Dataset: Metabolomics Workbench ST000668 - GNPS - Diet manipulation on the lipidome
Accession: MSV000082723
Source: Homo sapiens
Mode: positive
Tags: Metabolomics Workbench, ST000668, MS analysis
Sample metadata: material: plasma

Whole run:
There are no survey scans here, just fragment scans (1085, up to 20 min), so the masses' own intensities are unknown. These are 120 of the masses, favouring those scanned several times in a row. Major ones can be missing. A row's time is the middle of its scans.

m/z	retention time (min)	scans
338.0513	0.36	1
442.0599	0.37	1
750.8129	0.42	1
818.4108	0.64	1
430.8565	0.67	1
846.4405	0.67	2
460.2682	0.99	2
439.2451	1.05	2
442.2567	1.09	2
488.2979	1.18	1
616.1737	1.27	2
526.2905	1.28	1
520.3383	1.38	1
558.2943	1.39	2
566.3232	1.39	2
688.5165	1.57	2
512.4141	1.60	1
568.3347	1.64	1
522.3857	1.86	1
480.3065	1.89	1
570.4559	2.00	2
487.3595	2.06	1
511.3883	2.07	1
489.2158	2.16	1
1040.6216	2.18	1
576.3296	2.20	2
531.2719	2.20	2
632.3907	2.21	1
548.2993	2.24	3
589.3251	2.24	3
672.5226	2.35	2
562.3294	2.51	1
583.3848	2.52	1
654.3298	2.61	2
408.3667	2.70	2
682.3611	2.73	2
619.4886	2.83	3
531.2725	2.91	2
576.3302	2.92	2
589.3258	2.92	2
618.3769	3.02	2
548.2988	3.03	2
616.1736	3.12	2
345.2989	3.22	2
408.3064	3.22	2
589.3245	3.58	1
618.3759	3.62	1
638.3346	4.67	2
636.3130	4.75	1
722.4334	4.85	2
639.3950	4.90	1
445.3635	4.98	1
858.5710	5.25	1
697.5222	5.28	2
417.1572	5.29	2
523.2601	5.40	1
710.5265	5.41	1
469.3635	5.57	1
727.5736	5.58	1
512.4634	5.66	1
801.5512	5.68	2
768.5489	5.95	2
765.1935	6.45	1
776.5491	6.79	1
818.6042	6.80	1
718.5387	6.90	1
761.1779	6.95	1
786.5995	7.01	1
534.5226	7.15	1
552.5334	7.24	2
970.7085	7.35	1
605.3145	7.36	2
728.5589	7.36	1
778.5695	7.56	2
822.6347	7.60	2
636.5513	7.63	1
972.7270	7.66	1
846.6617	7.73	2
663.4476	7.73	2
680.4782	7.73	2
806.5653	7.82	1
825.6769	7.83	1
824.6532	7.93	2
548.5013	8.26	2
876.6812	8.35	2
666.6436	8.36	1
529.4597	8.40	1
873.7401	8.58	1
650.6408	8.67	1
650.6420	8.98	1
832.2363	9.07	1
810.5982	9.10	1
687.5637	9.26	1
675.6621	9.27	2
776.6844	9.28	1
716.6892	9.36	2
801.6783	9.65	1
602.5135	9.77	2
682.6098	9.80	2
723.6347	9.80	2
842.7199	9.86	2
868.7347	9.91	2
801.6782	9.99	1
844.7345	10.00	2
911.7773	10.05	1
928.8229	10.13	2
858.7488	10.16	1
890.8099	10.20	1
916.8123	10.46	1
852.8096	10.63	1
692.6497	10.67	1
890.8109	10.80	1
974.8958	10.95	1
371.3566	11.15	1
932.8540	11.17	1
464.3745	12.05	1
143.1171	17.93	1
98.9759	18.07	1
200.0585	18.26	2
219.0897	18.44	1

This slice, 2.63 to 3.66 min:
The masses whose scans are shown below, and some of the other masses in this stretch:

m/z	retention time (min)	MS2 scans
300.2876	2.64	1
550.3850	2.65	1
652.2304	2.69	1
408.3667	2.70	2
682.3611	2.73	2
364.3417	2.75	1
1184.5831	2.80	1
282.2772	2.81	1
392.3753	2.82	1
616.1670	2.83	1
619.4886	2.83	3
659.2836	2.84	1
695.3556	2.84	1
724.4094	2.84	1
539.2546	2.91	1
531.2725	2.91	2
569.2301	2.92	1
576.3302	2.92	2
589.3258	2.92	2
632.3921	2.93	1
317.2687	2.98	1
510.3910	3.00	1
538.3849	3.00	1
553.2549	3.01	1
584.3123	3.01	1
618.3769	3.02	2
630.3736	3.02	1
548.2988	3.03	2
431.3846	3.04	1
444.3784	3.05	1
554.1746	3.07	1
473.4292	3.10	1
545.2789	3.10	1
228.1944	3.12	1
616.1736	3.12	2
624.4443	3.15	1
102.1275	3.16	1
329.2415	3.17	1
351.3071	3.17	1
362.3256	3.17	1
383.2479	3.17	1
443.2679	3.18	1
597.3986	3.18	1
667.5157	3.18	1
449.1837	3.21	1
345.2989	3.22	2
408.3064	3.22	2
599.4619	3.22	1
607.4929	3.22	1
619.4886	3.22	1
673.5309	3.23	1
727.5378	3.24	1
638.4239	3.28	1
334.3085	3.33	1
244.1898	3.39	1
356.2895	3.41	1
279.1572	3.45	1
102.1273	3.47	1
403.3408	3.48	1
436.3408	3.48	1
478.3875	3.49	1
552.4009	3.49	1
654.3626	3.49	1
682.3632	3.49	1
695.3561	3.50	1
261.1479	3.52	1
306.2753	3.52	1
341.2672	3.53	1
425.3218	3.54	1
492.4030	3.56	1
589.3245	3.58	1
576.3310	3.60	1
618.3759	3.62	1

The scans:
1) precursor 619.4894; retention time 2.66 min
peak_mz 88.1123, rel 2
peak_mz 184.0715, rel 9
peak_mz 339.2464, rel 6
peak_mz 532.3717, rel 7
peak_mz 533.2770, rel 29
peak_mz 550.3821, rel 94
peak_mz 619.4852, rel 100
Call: Ion formula C36H68NaO6+; adduct and structure open. Another ion of the same compound would help confirm this. Much of the strong signal is not assigned to this ion.

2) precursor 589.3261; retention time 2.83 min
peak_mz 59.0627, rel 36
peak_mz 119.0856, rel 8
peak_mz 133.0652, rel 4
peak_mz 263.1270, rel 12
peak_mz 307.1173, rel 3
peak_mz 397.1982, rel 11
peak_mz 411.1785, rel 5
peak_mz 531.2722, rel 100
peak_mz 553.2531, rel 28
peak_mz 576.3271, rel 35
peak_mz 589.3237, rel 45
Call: Tentative composition C35H45N2O6+. Another ion of the same compound would help confirm this.
Annotated peaks: 119.0856 = C9H11+; 263.1270 = C15H19O4+; 397.1982 = C24H29O5+; 411.1785 = C24H27O6+; 531.2722 = C33H39O6+ (C2H6N2 lost); 589.3237 = precursor

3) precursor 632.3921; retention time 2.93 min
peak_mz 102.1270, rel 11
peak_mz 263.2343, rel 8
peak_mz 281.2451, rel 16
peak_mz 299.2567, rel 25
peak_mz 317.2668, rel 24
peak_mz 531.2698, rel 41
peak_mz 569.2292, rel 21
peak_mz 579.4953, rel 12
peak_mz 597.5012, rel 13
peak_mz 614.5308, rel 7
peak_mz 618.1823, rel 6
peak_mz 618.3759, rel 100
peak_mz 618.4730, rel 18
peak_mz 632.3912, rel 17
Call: Low-mass fragments fit 102.1270 C6H16N+. Candidate ion formulas, none certain: C39H54NO6+, score 0.14.

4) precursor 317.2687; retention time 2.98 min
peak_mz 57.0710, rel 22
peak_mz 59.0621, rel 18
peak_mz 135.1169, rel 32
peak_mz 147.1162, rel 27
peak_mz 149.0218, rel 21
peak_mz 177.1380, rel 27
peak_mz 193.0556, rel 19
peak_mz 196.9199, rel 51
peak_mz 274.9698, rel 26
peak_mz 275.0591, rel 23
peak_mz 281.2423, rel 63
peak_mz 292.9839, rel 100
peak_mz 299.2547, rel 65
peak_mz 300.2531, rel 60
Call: Tentative composition C18H37O4+. Much of the strong signal is not assigned to this ion.

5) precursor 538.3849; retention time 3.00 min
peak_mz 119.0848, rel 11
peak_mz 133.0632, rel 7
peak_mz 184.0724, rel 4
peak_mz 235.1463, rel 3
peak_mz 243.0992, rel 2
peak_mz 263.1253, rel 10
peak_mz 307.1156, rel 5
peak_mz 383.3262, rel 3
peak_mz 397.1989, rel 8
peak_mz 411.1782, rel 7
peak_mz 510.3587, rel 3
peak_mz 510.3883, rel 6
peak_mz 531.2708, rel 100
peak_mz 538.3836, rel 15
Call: Ion formula C27H57NO7P+; adduct and structure open. Much of the strong signal is not assigned to this ion.

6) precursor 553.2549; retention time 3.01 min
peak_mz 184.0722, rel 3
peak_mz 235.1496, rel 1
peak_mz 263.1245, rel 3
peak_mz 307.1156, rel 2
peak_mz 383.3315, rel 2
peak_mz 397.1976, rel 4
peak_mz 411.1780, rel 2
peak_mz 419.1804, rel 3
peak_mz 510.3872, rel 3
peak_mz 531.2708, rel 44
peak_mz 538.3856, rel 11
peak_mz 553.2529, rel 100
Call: Tentative composition C33H38NaO6+. Another ion of the same compound would help confirm this.

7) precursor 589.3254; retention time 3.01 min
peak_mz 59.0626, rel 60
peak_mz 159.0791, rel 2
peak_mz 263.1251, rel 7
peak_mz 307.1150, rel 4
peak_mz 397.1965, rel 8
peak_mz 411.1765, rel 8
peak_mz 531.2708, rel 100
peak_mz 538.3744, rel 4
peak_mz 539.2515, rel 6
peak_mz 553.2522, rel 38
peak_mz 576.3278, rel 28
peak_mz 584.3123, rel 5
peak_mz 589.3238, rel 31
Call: Tentative composition C35H45N2O6+. Another ion of the same compound would help confirm this.

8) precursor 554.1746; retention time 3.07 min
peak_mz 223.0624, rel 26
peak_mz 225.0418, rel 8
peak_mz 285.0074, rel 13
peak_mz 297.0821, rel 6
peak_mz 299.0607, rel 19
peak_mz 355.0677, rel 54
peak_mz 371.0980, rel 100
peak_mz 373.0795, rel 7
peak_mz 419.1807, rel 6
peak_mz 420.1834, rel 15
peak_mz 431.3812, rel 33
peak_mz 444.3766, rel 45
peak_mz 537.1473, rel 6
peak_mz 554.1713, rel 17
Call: Reads as siloxane background ion.

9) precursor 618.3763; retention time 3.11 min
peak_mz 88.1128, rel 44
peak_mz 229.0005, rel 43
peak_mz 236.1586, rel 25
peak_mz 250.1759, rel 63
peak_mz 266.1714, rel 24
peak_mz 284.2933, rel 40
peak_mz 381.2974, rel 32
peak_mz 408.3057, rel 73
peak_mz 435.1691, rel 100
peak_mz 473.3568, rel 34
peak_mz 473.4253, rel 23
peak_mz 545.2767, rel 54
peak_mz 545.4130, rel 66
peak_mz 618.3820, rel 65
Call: Low-mass fragments fit 88.1128 C5H14N+.

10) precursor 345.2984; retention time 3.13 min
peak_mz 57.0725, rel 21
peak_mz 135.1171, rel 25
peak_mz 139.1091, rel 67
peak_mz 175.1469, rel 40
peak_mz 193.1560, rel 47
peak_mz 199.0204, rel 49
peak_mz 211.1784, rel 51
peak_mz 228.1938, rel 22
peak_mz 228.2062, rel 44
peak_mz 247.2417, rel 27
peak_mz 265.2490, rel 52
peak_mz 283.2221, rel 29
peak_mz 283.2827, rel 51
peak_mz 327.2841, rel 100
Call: Tentative composition C20H41O4+. Much of the strong signal is not assigned to this ion.

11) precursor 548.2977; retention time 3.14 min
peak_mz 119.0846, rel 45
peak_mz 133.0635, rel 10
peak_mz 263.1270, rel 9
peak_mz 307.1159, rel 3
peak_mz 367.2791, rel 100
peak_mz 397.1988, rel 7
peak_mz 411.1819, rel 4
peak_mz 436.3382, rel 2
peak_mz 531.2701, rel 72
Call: Likely formula C33H38O6 ([M+NH4]+, ion C33H42NO6+).
Annotated peaks: 119.0846 = C9H11+; 133.0635 = C9H9O+; 263.1270 = C15H19O4+; 397.1988 = C24H29O5+; 531.2701 = C33H39O6+ (NH3 lost)

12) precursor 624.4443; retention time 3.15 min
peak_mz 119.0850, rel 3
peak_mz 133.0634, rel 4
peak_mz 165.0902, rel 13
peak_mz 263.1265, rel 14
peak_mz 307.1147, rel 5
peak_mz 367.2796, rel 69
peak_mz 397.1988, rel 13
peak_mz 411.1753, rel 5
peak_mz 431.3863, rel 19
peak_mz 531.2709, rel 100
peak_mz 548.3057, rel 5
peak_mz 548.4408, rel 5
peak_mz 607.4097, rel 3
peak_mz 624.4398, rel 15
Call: Ion formula C35H62NO8+; adduct and structure open. This scan alone may not settle the call. Much of the strong signal is not assigned to this ion.

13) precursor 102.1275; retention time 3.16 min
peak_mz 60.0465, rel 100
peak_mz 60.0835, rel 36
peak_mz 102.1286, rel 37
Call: Tentative composition C6H16N+. Much of the strong signal is not assigned to this ion.

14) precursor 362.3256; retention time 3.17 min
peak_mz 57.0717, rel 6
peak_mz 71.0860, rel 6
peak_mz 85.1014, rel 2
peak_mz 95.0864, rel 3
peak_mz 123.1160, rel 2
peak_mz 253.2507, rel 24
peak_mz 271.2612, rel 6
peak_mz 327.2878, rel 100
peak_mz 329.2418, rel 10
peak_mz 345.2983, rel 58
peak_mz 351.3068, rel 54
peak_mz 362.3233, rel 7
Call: Likely the lipid MG 17:0 (C20H40O4, [M+NH4]+).
Annotated peaks: 71.0860 = C5H11+; 253.2507 = C17H33O+; 271.2612 = C17H35O2+ (C3H9NO2 lost); 327.2878 = C20H39O3+ (H2O + NH3 lost); 345.2983 = C20H41O4+ (NH3 lost); 362.3233 = precursor

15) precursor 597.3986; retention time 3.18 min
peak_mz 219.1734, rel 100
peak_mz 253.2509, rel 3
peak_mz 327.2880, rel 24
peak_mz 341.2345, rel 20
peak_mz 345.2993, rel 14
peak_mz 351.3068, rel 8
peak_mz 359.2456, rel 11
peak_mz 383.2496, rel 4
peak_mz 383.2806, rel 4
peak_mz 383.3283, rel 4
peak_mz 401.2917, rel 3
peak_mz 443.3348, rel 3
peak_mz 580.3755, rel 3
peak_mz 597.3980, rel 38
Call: [M+NH4]+ of C34H49N3O5; best candidate, uncertain: Cn1c(=O)n(Cc2cc(C(C)(C)C)c(O)c(C(C)(C)C)c2)c(=O)n(Cc2cc(C(C)(C)C)c(O)c(C(C)(C)C)c2)c1=O. Likely class: Benzene and substituted derivatives.
Structure candidates for C34H49N3O5 [M+NH4]+, most likely first: Cn1c(=O)n(Cc2cc(C(C)(C)C)c(O)c(C(C)(C)C)c2)c(=O)n(Cc2cc(C(C)(C)C)c(O)c(C(C)(C)C)c2)c1=O: 63%; none of these: 37%
Annotated peaks: 219.1734 = C15H23O+; 327.2880 = C20H39O3+; 359.2456 = C25H31N2+; 383.3283 = C27H43O+; 597.3980 = precursor

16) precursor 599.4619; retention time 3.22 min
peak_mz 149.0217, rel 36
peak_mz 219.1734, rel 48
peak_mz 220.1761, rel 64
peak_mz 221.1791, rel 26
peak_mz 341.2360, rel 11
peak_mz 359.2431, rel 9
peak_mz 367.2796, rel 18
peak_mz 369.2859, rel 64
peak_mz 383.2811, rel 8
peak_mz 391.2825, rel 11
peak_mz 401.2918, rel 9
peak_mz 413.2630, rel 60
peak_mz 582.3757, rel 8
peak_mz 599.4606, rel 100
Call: Tentative composition C36H64NaO5+. Another ion of the same compound would help confirm this.

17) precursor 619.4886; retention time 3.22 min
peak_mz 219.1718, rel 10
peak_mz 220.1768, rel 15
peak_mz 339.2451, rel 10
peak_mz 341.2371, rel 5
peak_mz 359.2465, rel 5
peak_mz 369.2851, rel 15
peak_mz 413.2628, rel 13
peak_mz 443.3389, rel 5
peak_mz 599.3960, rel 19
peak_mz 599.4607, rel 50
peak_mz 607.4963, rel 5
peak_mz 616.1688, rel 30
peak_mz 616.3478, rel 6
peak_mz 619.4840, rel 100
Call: Tentative composition C36H68NaO6+. Another ion of the same compound would help confirm this.

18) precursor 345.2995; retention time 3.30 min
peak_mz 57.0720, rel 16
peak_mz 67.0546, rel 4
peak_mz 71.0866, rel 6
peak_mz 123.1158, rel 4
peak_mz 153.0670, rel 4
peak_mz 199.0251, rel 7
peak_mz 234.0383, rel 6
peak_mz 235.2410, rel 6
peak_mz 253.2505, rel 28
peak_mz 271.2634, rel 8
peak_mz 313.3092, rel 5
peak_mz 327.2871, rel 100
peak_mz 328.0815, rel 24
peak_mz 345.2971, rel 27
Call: Elutes with scan 14, and the two masses fit one molecule, C20H40O4, as [M+NH4]+ there and [M+H]+ here. Tentatively the lipid MG 17:0 (C20H40O4, [M+H]+). This scan alone may not settle the call.
Annotated peaks: 67.0546 = C5H7+; 123.1158 = C9H15+; 235.2410 = C17H31+; 253.2505 = C17H33O+ (C3H8O3 lost); 271.2634 = C17H35O2+ (C3H6O2 lost); 327.2871 = C20H39O3+ (H2O lost); 345.2971 = precursor

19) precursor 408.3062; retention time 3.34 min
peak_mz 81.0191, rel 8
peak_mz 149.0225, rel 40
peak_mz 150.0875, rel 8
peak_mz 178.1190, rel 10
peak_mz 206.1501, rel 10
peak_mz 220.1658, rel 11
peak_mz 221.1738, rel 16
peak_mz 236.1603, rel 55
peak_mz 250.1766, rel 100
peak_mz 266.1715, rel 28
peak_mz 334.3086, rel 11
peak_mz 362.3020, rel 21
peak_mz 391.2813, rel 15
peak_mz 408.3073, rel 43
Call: Mass differences fit CH2O2 to 362.3020. Candidate ion formulas, none certain: C22H43NNaO4+, score 0.08.

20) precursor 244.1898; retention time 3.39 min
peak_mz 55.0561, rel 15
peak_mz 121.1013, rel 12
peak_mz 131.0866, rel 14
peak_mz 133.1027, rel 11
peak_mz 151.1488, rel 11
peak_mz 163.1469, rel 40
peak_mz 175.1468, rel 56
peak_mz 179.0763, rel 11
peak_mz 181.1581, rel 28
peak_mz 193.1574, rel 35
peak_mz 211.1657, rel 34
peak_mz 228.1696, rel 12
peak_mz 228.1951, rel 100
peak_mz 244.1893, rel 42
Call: Ion formula C13H26NO3+; adduct and structure open.

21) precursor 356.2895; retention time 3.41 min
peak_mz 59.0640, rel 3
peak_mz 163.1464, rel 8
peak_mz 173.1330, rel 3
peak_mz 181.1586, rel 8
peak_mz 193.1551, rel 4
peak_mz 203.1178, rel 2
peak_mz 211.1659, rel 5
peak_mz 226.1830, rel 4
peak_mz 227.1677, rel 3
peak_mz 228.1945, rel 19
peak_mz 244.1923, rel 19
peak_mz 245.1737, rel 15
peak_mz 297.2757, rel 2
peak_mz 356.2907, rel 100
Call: Candidate ion formulas, none certain: C19H38N3O3+, score 0.37.

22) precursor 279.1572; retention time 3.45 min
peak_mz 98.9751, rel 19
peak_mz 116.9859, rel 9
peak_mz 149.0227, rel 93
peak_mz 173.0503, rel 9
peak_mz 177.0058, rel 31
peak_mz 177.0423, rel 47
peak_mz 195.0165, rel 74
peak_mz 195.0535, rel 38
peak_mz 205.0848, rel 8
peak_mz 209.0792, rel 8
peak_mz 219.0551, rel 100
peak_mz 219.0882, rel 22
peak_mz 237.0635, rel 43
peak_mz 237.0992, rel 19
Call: Ion formula C16H23O4+; adduct and structure open. Much of the strong signal is not assigned to this ion.

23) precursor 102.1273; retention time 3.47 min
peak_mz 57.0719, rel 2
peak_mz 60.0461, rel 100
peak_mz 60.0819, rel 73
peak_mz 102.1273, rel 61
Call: Tentative composition C6H16N+.

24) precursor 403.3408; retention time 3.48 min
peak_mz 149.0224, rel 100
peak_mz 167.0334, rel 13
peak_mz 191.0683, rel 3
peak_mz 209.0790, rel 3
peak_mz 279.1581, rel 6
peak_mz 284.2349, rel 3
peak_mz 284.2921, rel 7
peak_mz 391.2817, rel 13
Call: Likely formula C23H46O5 ([M+H]+, ion C23H47O5+).

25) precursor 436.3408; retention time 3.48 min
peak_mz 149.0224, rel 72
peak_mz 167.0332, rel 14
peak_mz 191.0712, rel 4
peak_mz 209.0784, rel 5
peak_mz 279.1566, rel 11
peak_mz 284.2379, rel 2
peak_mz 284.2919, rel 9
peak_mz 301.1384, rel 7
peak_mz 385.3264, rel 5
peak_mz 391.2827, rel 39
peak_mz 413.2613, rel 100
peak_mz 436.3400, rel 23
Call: Likely formula C26H42O4 ([M+NH4]+, ion C26H46NO4+). Likely class: Benzene and substituted derivatives. This scan alone may not settle the call.
Annotated peaks: 149.0224 = C8H5O3+; 167.0332 = C8H7O4+; 279.1566 = C16H23O4+; 284.2919 = C18H38NO+; 391.2827 = C24H39O4+ (C2H7N lost); 436.3400 = precursor

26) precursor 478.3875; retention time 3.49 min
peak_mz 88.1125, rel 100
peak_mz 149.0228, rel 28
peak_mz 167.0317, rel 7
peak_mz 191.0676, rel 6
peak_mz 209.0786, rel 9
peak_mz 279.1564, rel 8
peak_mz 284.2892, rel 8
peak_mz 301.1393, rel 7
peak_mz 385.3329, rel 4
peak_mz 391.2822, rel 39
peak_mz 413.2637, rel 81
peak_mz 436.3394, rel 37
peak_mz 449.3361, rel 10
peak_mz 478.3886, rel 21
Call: Tentative composition C29H52NO4+. This scan alone may not settle the call.
Annotated peaks: 88.1125 = C5H14N+; 149.0228 = C8H5O3+; 209.0786 = C11H13O4+; 279.1564 = C16H23O4+; 391.2822 = C24H39O4+ (C5H13N lost); 436.3394 = C26H46NO4+ (C3H6 lost); 478.3886 = precursor

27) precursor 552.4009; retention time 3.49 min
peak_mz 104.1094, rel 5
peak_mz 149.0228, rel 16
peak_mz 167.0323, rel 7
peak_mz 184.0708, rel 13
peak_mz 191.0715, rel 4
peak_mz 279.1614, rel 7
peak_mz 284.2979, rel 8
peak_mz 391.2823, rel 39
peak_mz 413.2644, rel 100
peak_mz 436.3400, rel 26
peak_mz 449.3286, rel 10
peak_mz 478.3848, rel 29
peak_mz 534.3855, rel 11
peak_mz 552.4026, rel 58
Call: Tentative composition C28H59NO7P+. Likely class: Glycerophospholipids.
Annotated peaks: 149.0228 = C8H5O3+; 167.0323 = C8H7O4+; 413.2644 = C19H42O7P+; 436.3400 = C26H46NO4+; 552.4026 = precursor

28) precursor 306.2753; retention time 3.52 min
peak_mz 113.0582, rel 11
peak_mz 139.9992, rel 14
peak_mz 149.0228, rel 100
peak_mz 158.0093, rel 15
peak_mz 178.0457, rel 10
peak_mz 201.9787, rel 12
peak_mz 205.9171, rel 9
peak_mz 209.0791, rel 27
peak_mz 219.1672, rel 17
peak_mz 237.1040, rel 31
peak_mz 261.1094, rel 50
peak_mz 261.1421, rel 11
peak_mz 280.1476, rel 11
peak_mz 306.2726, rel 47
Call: Ion formula C18H37NNaO+; adduct and structure open. Another ion of the same compound would help confirm this. Much of the strong signal is not assigned to this ion.

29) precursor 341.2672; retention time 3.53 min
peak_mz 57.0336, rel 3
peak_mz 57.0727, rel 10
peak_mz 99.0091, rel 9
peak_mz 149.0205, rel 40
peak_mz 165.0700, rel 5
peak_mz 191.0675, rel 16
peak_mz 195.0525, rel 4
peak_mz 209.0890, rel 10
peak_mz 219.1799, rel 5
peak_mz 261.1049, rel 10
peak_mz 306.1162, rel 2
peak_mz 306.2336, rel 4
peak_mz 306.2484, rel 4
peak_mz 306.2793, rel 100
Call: Ion formula C20H37O4+; adduct and structure open. This scan alone may not settle the call. Much of the strong signal is not assigned to this ion.

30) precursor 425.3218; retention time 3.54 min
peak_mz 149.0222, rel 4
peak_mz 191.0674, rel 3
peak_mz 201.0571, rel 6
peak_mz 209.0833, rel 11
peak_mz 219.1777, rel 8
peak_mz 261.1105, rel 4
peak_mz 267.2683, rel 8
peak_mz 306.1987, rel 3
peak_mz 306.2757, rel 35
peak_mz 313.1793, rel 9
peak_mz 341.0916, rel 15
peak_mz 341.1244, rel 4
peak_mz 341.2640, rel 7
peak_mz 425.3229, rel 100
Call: Appears at about the same time as scan 24, and the two masses fit one molecule, C23H46O5, as [M+H]+ there and [M+Na]+ here. The ion is then C23H46NaO5+.

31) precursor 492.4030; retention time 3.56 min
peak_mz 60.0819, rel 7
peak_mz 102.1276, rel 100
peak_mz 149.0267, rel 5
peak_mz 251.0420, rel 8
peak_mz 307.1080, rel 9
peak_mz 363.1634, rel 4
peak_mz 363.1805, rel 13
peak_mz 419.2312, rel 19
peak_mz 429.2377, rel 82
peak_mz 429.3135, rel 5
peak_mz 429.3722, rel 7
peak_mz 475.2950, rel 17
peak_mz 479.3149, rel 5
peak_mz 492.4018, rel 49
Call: Tentative composition C30H54NO4+. This scan alone may not settle the call.

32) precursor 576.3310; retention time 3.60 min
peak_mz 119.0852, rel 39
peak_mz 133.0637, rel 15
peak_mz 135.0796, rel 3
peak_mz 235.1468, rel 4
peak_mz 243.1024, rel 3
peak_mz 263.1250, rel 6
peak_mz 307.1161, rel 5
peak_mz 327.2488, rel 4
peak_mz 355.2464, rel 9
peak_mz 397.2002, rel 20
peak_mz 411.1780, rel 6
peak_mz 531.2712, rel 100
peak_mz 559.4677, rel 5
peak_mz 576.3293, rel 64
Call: Mass differences fit C2H7N to 531.2712. Low-mass fragments fit 119.0852 C9H11+. Candidate ion formulas, none certain: C35H46NO6+, score 0.38.

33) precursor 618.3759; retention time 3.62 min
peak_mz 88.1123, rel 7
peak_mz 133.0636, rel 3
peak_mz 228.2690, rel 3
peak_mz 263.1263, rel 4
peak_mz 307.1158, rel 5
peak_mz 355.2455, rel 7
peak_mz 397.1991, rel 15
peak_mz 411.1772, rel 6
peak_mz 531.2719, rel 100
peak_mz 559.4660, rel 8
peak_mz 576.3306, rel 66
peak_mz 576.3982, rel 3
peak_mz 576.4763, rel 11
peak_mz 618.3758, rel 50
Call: Mass differences fit C3H6 to 576.3306. Low-mass fragments fit 88.1123 C5H14N+. Candidate ion formulas, none certain: C38H52NO6+, score 0.14.

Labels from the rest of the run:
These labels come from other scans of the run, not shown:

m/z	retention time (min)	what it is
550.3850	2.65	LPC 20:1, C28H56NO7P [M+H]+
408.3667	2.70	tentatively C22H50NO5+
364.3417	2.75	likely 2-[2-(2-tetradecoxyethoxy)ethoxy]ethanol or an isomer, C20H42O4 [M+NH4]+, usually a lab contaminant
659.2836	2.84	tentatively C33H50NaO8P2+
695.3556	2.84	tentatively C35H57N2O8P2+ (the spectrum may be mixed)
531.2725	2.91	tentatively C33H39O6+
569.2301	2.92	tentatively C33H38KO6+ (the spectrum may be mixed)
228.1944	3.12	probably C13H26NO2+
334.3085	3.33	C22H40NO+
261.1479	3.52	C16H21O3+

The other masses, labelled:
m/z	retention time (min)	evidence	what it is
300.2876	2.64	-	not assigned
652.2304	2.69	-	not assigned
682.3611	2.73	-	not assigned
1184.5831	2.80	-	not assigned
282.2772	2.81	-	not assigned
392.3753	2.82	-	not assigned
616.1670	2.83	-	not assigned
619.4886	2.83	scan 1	probably C36H68NaO6+ (the spectrum may be mixed)
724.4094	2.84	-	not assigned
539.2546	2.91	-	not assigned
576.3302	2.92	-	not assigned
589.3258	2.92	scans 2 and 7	tentatively C35H45N2O6+
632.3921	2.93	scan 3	not assigned
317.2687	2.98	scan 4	tentatively C18H37O4+ (the spectrum may be mixed)
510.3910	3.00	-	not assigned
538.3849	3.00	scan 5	probably C27H57NO7P+ (the spectrum may be mixed)
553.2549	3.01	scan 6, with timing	probably [M+Na]+ of the molecule that gives 548.2988 (C33H38O6)
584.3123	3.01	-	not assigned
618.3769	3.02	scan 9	not assigned
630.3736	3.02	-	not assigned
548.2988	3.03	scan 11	probably C33H38O6 [M+NH4]+
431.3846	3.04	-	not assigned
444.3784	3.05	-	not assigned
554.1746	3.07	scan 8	probably a siloxane background ion
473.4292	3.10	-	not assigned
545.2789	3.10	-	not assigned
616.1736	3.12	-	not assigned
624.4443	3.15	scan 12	probably C35H62NO8+ (the spectrum may be mixed)
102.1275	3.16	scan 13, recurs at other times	tentatively C6H16N+ (the spectrum may be mixed) (perhaps background, or a peak's tail)
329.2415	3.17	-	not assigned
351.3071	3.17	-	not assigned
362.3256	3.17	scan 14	likely MG 17:0, C20H40O4 [M+NH4]+
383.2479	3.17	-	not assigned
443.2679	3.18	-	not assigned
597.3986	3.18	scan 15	tentatively Cn1c(=O)n(Cc2cc(C(C)(C)C)c(O)c(C(C)(C)C)c2)c(=O)n(Cc2cc(C(C)(C)C)c(O)c(C(C)(C)C)c2)c1=O, C34H49N3O5 [M+NH4]+, usually a lab contaminant
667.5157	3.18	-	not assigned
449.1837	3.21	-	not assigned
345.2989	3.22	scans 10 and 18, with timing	probably [M+H]+ of the molecule that gives 362.3256 (likely MG 17:0)
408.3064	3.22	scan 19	not assigned
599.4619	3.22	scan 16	tentatively C36H64NaO5+
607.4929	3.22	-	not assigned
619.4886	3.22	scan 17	tentatively C36H68NaO6+
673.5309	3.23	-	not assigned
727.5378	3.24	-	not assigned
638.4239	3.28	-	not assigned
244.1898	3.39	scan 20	probably C13H26NO3+
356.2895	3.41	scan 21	not assigned
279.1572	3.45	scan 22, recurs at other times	probably C16H23O4+ (the spectrum may be mixed) (perhaps background, or a peak's tail)
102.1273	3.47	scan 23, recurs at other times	tentatively C6H16N+ (perhaps background, or a peak's tail)
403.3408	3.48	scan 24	probably C23H46O5 [M+H]+
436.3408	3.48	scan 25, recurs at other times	probably C26H42O4 [M+NH4]+ (perhaps background, or a peak's tail)
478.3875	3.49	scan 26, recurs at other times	tentatively C29H52NO4+ (perhaps background, or a peak's tail)
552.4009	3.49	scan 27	tentatively C28H59NO7P+
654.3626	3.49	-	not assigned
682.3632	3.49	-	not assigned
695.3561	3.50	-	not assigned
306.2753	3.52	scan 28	probably C18H37NNaO+ (the spectrum may be mixed)
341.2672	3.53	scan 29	probably C20H37O4+ (the spectrum may be mixed)
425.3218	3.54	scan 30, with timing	probably [M+Na]+ of the molecule that gives 403.3408 (C23H46O5)
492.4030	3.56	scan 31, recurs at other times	tentatively C30H54NO4+ (perhaps background, or a peak's tail)
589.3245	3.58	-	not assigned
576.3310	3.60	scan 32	not assigned
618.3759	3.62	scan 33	not assigned

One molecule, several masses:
- At 3.03 min, 2 masses probably come from one molecule, C33H38O6: 548.2988 [M+NH4]+ and 553.2549 [M+Na]+.
- At 3.17 min, 2 masses probably come from one molecule, likely MG 17:0 (C20H40O4): 362.3256 [M+NH4]+ and 345.2989 [M+H]+.
- At 3.48 min, 2 masses probably come from one molecule, C23H46O5: 403.3408 [M+H]+ and 425.3218 [M+Na]+.